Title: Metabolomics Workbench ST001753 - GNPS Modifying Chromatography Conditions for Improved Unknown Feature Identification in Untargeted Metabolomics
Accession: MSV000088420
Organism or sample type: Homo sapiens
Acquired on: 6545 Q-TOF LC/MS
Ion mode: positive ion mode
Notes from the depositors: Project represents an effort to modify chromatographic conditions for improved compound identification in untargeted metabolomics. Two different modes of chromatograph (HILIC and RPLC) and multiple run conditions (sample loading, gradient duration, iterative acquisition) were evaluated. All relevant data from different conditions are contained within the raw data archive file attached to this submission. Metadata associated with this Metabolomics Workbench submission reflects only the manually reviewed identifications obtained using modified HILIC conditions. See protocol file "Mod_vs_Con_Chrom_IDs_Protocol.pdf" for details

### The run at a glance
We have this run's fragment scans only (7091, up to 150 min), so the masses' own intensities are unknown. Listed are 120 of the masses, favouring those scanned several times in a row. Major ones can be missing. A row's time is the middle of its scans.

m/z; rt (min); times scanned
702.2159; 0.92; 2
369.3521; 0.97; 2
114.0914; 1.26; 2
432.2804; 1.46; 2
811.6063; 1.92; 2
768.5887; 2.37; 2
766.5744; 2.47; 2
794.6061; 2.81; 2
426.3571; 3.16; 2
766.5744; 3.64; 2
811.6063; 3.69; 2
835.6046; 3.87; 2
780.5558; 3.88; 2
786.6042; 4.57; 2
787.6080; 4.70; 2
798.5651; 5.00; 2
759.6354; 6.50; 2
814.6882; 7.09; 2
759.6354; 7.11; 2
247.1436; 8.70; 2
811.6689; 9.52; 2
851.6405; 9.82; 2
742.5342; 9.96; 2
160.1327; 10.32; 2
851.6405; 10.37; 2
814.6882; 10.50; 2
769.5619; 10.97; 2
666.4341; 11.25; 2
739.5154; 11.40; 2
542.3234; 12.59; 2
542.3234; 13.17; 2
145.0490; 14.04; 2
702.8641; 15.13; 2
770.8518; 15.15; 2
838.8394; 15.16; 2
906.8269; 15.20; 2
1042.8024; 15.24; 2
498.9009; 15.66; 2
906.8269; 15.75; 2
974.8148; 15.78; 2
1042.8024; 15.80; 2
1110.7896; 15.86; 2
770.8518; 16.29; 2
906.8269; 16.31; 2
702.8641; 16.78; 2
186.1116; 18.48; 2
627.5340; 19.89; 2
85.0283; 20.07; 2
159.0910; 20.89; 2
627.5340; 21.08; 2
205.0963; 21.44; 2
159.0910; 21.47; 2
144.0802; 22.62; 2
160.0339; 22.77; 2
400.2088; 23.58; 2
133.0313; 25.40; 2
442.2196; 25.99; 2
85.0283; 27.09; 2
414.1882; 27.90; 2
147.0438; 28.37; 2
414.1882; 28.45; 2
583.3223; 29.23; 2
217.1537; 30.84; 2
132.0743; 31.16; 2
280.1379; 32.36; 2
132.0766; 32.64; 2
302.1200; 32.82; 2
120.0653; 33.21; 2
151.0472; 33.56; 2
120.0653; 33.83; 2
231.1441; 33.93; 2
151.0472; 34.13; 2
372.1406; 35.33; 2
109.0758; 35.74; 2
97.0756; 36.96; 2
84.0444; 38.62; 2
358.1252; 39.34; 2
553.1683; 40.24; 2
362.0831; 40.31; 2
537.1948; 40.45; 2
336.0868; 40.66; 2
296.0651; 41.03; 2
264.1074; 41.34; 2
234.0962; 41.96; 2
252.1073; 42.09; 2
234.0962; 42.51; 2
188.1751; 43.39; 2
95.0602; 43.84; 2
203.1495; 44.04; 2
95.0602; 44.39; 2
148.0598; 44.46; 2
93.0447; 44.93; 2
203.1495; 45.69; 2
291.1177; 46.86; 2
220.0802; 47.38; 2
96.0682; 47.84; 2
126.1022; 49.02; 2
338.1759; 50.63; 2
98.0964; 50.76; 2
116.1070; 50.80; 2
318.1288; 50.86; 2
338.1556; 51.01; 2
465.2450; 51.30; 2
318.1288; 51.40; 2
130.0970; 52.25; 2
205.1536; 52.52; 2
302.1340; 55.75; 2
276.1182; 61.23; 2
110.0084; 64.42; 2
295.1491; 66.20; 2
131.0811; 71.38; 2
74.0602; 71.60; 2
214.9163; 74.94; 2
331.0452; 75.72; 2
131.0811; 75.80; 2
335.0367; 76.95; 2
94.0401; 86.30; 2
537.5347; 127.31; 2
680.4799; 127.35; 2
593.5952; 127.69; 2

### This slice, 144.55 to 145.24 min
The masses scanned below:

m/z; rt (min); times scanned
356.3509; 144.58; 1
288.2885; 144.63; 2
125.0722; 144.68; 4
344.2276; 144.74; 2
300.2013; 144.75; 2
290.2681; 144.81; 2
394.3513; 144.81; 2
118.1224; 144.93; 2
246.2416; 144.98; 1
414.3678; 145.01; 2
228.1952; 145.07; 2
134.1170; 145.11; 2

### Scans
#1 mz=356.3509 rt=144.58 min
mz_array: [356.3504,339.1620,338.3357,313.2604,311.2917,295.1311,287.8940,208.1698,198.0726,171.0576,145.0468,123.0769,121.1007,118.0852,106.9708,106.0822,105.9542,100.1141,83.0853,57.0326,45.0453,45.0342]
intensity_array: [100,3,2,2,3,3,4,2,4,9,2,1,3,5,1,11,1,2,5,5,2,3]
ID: Tentative composition C22H46NO2+. This spectrum alone may not be enough to confirm it.

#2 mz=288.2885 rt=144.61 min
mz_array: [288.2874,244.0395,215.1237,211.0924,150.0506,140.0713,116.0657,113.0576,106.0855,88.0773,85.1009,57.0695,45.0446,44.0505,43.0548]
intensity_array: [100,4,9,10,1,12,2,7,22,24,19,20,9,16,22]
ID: C17H38NO2+; most likely C17H37NO2 as [M+H]+. No structure assigned. (p = 0.82).
Ranked candidates for C17H34O2 [M+NH4]+: Methyl hexadecanoate, CCCCCCCCCCCCCCCC(=O)OC, p=0.15; FA 17:0, CCCCCCCCCCCCCCCCC(=O)O, p=0.08; other, p=0.77
Assigned peaks: 43.0548 C3H7+; 44.0505 C2H6N+; 57.0695 C4H9+; 85.1009 C6H13+; 106.0855 C4H12NO2+; 288.2874 C17H38NO2+ precursor

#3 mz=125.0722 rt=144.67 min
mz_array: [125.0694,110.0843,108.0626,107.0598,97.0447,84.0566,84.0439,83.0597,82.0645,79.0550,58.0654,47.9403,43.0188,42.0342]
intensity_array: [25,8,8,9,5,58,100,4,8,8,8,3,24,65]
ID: Low-mass fragments fit 107.0598 C6H7N2+, 84.0439 C4H6NO+, 79.0550 C6H7+, 58.0654 C3H8N+, 43.0188 C2H3O+, 42.0342 C2H4N+. Possible markers: 84.0439 (glutamate or glutamine fragment).

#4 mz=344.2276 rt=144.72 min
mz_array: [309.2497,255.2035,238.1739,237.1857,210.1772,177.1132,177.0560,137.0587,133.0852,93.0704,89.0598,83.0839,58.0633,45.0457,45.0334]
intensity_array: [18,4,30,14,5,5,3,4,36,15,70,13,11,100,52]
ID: Low-mass fragments fit 93.0704 C7H9+, 89.0598 C4H9O2+, 45.0334 C2H5O+. Possible markers: 89.0598 (polyethylene glycol unit).

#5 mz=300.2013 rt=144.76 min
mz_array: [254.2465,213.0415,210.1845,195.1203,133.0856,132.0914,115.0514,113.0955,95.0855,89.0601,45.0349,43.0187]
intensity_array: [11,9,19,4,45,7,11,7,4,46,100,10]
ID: The ion is C12H30NO7+.

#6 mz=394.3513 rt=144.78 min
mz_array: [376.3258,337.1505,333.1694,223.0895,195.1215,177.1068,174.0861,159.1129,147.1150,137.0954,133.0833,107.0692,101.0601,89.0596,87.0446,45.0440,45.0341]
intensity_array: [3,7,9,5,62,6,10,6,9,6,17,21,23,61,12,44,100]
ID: Tentative composition C21H48NO5+. This spectrum alone may not be enough to confirm it. (p = 0.62).
Assigned peaks: 45.0341 C2H5O+; 87.0446 C4H7O2+; 101.0601 C5H9O2+; 107.0692 C4H11O3+; 137.0954 C9H13O+; 195.1215 C8H19O5+

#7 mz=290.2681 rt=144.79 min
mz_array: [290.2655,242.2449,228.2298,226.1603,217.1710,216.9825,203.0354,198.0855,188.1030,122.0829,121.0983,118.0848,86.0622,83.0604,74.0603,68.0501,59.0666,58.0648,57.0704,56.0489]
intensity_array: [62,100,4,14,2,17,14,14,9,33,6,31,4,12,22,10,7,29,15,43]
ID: Low-mass fragments fit 83.0604 C4H7N2+, 74.0603 C3H8NO+, 68.0501 C4H6N+, 58.0648 C3H8N+, 57.0704 C4H9+, 56.0489 C3H6N+.

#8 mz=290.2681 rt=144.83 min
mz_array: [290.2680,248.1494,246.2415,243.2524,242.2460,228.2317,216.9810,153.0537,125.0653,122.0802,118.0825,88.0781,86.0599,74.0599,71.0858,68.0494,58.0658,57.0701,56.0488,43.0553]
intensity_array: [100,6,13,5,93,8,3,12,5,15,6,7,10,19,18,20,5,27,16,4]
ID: [M+H]+ of C16H35NO3; a weak lead is N,N-bis(2-hydroxyethyl)dodecan-1-amine oxide, CCCCCCCCCCCC[N+]([O-])(CCO)CCO or something close to it. (p = 0.63). Likely class: Organonitrogen compounds.
Assigned peaks: 56.0488 C3H6N+; 57.0701 C4H9+; 58.0658 C3H8N+; 68.0494 C4H6N+; 71.0858 C5H11+; 74.0599 C3H8NO+; 86.0599 C4H8NO+; 122.0802 C4H12NO3+; 228.2317 C14H30NO+ loss of C2H6O2; 242.2460 C15H32NO+ loss of CH4O2; 246.2415 C14H32NO2+ loss of C2H4O; 290.2680 C16H36NO3+ precursor

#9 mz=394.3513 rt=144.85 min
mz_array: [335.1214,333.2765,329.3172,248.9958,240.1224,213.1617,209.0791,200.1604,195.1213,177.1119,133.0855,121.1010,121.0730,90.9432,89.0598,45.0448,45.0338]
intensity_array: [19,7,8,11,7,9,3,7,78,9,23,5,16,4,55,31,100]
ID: Low-mass fragments fit 89.0598 C4H9O2+, 45.0338 C2H5O+. Possible markers: 89.0598 (polyethylene glycol unit).

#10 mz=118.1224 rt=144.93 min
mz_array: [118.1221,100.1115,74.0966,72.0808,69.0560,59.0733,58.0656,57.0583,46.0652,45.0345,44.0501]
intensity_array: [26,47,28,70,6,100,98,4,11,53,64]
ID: [M+H]+ of C6H15NO, probably N,N-Diethylethanolamine, CCN(CC)CCO. (p = 0.80). Likely class: Organonitrogen compounds.
Ranked candidates for C6H15NO [M+H]+: N,N-Diethylethanolamine, CCN(CC)CCO, p=0.80; other, p=0.20
Assigned peaks: 44.0501 C2H6N+ loss of C4H10O; 45.0345 C2H5O+ loss of C4H11N; 46.0652 C2H8N+ loss of C4H8O; 58.0656 C3H8N+ loss of C3H8O; 72.0808 C4H10N+ loss of C2H6O; 74.0966 C4H12N+ loss of C2H4O; 100.1115 C6H14N+ loss of H2O; 118.1221 C6H16NO+ precursor

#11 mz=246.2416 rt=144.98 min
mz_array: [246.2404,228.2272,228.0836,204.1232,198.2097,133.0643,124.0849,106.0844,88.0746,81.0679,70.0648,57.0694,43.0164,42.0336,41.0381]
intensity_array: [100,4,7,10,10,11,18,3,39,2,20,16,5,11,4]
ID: The ion is C14H32NO2+. (p = 0.93).
Assigned peaks: 41.0381 C3H5+; 42.0336 C2H4N+; 57.0694 C4H9+; 70.0648 C4H8N+; 88.0746 C4H10NO+; 246.2404 C14H32NO2+ precursor

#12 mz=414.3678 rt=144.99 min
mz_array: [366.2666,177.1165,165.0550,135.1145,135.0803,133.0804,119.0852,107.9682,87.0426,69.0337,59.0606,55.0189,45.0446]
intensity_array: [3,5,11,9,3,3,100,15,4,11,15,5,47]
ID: Low-mass fragments fit 119.0852 C9H11+, 59.0606 C2H7N2+, 55.0189 C3H3O+. Tentative formulas, best first: C23H48N3O3+ 0.44.

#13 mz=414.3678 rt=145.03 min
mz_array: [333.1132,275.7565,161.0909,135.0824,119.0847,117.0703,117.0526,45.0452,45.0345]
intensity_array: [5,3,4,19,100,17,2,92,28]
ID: Tentative formulas, best first: C23H48N3O3+ 0.61. Top candidate: [M+H]+ of C23H47N3O3. Assuming C23H48N3O3+: peaks explained: 161.0909 C6H13N2O3+, 119.0847 C9H11+, 117.0703 C9H9+, 45.0345 C2H5O+.

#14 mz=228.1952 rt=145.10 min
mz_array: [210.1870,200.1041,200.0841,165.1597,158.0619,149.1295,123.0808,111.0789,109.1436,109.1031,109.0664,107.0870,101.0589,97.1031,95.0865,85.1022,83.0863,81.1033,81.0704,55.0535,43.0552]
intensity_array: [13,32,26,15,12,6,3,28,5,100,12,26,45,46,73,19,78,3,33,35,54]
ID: The ion is C13H26NO2+. (p = 0.96).
Assigned peaks: 43.0552 C3H7+; 55.0535 C4H7+; 81.0704 C6H9+; 83.0863 C6H11+; 85.1022 C6H13+; 95.0865 C7H11+; 101.0589 C5H9O2+

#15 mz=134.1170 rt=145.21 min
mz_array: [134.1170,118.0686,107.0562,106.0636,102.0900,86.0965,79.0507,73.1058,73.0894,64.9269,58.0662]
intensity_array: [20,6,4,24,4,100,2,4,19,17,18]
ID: The ion is C6H16NO2+. (p = 0.96). Likely class: Organonitrogen compounds. This scan alone may not settle the call.
Assigned peaks: 58.0662 C3H8N+ loss of C3H8O2; 86.0965 C5H12N+ loss of CH4O2; 134.1170 C6H16NO2+ precursor

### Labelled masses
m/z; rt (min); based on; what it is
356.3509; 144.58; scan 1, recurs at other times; tentatively C22H46NO2+ (perhaps background, or a peak's tail)
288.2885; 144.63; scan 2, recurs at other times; probably C17H37NO2 [M+H]+ (perhaps background, or a peak's tail)
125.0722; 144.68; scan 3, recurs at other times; not assigned (perhaps background, or a peak's tail)
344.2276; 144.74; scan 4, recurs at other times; not assigned (perhaps background, or a peak's tail)
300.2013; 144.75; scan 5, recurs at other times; probably C12H30NO7+ (perhaps background, or a peak's tail)
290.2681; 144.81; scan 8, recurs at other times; tentatively N,N-bis(2-hydroxyethyl)dodecan-1-amine oxide or an isomer, C16H35NO3 [M+H]+, usually a lab contaminant (perhaps background, or a peak's tail)
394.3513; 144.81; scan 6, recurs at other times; tentatively C21H48NO5+ (perhaps background, or a peak's tail)
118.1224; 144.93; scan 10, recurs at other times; likely N,N-Diethylethanolamine, C6H15NO [M+H]+, usually a lab contaminant (perhaps background, or a peak's tail)
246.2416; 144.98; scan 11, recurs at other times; C14H32NO2+ (perhaps background, or a peak's tail)
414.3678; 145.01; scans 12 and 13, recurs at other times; not assigned (perhaps background, or a peak's tail)
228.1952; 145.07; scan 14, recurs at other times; C13H26NO2+ (perhaps background, or a peak's tail)
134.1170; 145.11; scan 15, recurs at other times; probably C6H16NO2+ (perhaps background, or a peak's tail)